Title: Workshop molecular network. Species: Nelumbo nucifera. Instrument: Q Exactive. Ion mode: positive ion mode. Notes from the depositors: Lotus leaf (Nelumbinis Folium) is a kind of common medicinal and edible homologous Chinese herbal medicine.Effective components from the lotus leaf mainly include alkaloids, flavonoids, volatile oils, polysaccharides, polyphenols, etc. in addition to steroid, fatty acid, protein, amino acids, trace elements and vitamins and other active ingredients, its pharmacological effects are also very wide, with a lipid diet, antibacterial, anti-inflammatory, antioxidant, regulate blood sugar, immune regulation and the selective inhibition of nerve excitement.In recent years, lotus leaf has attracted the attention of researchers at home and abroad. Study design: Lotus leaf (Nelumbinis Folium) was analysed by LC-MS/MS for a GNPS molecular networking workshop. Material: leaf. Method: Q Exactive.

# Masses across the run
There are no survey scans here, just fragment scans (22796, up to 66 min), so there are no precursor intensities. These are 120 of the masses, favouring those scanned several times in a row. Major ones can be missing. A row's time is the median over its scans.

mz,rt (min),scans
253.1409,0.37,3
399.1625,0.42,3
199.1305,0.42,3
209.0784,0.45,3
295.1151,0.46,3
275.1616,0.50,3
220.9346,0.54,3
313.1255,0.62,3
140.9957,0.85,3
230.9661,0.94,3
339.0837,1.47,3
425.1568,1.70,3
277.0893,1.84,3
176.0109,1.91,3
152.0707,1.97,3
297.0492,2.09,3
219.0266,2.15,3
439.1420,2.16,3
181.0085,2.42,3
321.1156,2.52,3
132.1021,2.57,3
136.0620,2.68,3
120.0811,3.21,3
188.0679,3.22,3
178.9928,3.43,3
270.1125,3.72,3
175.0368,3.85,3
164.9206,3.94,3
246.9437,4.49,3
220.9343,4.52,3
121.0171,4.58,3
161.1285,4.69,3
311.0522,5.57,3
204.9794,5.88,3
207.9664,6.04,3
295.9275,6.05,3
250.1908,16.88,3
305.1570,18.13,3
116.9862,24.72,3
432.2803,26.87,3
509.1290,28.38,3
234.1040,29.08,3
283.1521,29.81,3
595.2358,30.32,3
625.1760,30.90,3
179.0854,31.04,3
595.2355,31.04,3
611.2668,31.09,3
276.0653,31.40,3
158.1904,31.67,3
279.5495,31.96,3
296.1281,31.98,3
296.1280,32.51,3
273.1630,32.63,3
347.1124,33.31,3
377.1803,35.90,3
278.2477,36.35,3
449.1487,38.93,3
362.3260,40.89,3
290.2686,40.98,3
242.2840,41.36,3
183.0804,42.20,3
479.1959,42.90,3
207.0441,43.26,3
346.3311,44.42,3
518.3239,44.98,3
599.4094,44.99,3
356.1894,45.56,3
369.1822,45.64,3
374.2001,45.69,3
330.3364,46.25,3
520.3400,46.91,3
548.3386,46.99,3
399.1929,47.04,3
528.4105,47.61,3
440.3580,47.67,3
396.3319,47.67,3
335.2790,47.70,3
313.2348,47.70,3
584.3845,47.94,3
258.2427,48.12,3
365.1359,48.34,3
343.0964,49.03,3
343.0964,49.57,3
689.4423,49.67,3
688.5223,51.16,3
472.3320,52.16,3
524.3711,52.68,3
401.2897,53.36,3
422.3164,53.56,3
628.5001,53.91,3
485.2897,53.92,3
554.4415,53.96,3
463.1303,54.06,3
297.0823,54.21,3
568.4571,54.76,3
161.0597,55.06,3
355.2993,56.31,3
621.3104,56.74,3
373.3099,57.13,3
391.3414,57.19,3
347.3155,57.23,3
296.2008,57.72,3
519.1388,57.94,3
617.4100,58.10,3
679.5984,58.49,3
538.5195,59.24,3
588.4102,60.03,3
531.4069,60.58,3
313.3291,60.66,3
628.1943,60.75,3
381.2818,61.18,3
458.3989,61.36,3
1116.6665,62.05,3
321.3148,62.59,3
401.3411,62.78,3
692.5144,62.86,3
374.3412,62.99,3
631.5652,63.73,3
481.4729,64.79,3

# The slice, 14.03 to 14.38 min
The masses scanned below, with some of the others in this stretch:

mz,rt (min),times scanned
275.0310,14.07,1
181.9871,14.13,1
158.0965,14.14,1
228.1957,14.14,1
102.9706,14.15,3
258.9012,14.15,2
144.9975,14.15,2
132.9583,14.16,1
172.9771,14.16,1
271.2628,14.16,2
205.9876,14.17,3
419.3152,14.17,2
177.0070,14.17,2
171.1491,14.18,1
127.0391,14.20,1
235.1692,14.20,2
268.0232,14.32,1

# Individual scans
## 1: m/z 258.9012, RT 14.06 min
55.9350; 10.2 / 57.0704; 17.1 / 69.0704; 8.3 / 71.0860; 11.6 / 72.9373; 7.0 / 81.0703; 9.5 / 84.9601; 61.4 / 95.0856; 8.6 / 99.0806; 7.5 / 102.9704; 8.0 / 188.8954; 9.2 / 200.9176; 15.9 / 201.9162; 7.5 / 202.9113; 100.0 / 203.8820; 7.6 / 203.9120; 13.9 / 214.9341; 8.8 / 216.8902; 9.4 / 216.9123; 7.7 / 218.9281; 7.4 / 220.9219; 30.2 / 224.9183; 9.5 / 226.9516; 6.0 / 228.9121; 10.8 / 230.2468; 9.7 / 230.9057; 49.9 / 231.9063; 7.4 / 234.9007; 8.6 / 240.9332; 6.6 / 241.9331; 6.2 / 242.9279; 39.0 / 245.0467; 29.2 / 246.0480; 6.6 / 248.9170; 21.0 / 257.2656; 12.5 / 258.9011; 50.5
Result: Reads as inorganic or metal-containing ion. Estimated probability 0.80.

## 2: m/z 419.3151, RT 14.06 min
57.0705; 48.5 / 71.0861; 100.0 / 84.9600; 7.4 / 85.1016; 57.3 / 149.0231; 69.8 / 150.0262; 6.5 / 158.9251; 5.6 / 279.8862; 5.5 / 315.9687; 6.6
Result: C26H43O4+; most likely C26H42O4 as [M+H]+. No structure assigned. Estimated probability 0.97.

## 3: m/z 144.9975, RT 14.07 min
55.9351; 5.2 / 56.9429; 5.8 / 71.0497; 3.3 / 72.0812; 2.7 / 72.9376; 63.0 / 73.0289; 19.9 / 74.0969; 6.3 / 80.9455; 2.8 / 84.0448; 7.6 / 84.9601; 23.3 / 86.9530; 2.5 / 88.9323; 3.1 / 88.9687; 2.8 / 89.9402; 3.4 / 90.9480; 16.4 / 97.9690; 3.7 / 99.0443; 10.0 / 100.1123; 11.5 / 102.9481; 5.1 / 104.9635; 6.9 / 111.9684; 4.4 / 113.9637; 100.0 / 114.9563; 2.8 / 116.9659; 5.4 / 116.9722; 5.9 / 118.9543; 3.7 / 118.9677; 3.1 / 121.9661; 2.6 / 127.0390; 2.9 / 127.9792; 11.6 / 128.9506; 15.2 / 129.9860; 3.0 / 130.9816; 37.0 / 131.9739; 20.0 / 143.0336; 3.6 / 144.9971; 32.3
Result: Reads as inorganic or metal-containing ion. Estimated probability 0.80.

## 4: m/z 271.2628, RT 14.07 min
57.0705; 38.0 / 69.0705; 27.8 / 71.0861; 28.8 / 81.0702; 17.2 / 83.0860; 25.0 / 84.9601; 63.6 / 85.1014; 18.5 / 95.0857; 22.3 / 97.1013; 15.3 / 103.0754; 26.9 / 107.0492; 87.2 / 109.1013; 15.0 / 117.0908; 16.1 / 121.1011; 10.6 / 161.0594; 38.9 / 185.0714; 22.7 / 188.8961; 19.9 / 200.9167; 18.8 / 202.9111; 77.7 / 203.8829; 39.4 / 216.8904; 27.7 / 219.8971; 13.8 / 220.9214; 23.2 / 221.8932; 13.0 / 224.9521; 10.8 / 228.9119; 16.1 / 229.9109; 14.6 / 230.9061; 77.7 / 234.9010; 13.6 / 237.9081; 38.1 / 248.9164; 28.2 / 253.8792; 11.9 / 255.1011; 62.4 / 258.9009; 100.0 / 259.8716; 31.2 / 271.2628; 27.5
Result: C17H35O2+; most likely C17H34O2 as [M+H]+. No structure assigned. Some main peaks are unassigned, so the spectrum may be mixed.

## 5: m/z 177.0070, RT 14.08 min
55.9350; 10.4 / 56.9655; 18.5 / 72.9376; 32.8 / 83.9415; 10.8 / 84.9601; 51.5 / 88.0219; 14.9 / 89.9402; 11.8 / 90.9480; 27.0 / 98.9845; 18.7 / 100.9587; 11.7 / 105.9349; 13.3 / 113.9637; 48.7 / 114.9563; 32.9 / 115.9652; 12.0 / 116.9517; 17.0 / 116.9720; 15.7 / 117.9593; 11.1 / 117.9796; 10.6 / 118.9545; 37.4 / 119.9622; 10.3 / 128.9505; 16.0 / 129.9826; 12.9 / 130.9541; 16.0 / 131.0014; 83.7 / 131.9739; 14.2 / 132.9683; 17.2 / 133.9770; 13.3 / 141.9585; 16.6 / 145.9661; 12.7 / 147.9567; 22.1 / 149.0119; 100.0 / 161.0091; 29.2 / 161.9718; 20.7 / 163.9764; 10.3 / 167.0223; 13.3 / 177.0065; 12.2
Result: Reads as inorganic or metal-containing ion. Estimated probability 0.65.

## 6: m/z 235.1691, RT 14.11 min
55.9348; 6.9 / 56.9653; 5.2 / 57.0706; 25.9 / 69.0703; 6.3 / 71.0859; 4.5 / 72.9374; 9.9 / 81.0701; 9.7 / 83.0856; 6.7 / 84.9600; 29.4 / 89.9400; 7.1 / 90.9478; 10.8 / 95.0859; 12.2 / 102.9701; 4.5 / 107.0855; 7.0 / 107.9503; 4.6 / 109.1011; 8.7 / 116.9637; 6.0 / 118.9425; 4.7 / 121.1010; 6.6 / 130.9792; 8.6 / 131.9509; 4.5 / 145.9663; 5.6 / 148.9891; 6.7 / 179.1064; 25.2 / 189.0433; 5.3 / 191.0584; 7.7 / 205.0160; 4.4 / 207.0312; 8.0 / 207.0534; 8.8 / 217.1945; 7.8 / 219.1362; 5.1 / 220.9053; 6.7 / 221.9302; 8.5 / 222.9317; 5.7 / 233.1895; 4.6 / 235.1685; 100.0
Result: Composition C15H23O2+; not identified further.

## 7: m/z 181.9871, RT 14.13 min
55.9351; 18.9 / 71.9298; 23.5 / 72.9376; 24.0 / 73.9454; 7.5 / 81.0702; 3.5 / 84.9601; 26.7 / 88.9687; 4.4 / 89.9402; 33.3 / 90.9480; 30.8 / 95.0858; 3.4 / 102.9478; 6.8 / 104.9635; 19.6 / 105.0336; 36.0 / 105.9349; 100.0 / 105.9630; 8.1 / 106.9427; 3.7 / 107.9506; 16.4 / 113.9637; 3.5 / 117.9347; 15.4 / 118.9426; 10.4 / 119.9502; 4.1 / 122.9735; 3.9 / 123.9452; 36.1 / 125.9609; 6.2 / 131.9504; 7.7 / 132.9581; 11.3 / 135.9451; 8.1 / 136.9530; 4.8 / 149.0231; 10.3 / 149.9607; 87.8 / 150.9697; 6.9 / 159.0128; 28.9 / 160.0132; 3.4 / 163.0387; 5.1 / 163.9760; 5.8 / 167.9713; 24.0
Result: Reads as inorganic or metal-containing ion. Estimated probability 0.80.

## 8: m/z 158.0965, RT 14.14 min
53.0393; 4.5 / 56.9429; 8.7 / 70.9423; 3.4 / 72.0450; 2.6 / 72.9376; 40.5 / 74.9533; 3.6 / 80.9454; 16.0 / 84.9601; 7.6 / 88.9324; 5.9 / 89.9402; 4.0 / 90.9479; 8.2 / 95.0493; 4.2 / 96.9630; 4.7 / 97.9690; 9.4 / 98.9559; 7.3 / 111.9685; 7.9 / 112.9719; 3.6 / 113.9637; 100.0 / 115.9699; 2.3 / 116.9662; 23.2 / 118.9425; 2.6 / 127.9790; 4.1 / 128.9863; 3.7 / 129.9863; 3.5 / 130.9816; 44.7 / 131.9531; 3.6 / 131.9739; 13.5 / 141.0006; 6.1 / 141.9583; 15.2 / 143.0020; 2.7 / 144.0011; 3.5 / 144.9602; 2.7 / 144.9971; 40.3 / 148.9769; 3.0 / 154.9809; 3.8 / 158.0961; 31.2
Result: Reads as inorganic or metal-containing ion. Estimated probability 0.80.

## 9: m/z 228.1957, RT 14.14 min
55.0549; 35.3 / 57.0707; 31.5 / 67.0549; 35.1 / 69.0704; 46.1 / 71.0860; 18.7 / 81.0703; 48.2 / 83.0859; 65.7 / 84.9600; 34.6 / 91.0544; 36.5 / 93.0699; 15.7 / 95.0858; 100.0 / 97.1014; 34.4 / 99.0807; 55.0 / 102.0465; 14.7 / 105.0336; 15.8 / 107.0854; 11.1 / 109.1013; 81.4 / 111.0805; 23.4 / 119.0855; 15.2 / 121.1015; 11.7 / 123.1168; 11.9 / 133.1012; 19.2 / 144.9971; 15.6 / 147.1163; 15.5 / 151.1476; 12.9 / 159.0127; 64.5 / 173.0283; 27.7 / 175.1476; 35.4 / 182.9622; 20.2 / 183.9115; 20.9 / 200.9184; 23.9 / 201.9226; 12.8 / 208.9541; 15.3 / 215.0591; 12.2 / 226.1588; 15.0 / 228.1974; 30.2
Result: C13H26NO2+; most likely C13H22O2 as [M+NH4]+. No structure assigned. Estimated probability 0.84.

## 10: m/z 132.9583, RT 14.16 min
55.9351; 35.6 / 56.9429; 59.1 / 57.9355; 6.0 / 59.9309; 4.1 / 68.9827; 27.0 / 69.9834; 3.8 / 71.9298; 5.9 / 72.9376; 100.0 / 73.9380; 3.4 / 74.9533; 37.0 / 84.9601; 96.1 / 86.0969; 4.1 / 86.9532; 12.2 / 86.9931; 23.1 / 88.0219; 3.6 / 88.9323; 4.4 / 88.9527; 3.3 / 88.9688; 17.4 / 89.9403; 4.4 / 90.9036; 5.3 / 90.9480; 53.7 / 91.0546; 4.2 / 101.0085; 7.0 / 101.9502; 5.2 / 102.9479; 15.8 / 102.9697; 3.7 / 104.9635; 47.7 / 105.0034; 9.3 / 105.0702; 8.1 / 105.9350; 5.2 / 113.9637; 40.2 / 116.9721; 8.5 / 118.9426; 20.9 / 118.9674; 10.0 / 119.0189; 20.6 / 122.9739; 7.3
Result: Reads as inorganic or metal-containing ion. Estimated probability 0.80.

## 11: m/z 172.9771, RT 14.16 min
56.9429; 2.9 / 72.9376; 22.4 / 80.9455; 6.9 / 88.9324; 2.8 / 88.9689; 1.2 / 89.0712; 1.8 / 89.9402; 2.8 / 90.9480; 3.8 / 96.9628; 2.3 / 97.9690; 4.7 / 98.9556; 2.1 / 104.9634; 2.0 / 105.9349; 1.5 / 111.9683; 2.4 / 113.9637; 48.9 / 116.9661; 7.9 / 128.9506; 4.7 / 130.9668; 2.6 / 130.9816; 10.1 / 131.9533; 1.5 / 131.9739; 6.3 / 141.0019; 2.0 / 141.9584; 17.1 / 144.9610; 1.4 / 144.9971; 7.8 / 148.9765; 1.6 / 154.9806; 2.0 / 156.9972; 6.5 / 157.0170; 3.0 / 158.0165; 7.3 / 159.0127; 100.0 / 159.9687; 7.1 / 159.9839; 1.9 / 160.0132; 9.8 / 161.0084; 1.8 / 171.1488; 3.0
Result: Reads as inorganic or metal-containing ion. Estimated probability 0.80.

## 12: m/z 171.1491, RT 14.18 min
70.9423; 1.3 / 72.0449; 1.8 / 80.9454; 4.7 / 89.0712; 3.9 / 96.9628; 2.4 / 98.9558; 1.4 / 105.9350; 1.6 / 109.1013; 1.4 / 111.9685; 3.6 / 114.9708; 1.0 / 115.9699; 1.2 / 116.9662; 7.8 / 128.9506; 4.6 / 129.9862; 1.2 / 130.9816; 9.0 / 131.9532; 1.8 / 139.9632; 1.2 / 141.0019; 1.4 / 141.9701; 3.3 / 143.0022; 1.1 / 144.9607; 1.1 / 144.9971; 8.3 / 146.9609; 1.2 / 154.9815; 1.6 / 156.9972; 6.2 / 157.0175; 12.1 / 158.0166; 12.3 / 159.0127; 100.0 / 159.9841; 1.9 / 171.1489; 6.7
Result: Ion formula probably C9H19N2O+. The call may need more than this one scan. Some main peaks are unassigned, so the spectrum may be mixed.

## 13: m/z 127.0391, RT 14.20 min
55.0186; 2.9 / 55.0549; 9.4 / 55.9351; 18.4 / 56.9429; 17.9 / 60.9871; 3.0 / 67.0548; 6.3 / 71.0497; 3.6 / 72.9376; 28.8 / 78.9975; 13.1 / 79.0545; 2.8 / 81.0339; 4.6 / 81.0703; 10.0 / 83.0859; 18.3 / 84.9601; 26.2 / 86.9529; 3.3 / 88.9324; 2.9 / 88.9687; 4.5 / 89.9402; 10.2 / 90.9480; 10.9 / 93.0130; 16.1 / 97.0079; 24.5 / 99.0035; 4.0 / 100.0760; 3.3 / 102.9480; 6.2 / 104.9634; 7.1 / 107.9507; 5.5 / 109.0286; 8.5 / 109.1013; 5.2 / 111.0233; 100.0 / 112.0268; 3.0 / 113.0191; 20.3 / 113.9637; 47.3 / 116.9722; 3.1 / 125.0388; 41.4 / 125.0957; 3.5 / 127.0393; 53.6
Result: Ion formula probably C6H7O3+. The call may need more than this one scan. Some main peaks are unassigned, so the spectrum may be mixed.

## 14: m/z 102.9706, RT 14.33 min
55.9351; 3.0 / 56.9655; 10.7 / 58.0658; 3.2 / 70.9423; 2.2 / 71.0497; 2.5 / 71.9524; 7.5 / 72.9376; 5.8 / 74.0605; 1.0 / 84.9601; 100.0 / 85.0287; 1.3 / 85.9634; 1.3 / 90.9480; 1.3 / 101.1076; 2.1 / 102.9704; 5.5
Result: Reads as inorganic or metal-containing ion. Estimated probability 0.80.

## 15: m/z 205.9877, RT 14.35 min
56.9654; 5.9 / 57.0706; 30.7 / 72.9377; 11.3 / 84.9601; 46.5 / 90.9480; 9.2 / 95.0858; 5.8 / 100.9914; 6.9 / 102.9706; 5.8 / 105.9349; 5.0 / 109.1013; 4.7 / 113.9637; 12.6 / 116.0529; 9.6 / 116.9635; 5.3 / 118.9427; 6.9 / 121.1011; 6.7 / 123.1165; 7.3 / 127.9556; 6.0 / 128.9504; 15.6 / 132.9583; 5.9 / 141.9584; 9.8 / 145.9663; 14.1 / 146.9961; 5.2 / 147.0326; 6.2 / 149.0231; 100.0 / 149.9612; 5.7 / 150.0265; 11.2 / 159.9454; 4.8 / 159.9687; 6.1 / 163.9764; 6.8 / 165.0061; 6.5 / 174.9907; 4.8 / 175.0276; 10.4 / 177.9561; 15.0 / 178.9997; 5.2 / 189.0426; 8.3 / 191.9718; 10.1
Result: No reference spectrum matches. Formula: undetermined. Neutral losses: C2H4 to 177.9561, C2H4O2 to 145.9663.

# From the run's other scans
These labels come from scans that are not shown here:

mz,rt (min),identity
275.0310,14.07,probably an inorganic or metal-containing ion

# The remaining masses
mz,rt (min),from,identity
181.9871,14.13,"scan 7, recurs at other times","probably an inorganic or metal-containing ion (perhaps background, or a peak's tail)"
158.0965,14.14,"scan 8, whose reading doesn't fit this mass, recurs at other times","no label (perhaps background, or a peak's tail)"
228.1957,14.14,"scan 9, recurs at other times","probably C13H22O2 [M+NH4]+ (perhaps background, or a peak's tail)"
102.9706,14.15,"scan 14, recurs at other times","probably an inorganic or metal-containing ion (perhaps background, or a peak's tail)"
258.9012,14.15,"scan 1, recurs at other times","probably an inorganic or metal-containing ion (perhaps background, or a peak's tail)"
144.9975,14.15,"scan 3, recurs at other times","probably an inorganic or metal-containing ion (perhaps background, or a peak's tail)"
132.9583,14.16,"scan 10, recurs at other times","probably an inorganic or metal-containing ion (perhaps background, or a peak's tail)"
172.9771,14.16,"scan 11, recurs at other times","probably an inorganic or metal-containing ion (perhaps background, or a peak's tail)"
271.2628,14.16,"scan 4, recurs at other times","probably C17H34O2 [M+H]+ (the spectrum may be mixed) (perhaps background, or a peak's tail)"
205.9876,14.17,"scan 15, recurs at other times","no label (perhaps background, or a peak's tail)"
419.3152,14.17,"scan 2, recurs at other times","probably C26H42O4 [M+H]+ (perhaps background, or a peak's tail)"
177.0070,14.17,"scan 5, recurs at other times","probably an inorganic or metal-containing ion (perhaps background, or a peak's tail)"
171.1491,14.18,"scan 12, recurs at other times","tentatively C9H19N2O+ (the spectrum may be mixed) (perhaps background, or a peak's tail)"
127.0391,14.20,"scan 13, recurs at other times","tentatively C6H7O3+ (the spectrum may be mixed) (perhaps background, or a peak's tail)"
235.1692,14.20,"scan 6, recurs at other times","probably C15H23O2+ (perhaps background, or a peak's tail)"
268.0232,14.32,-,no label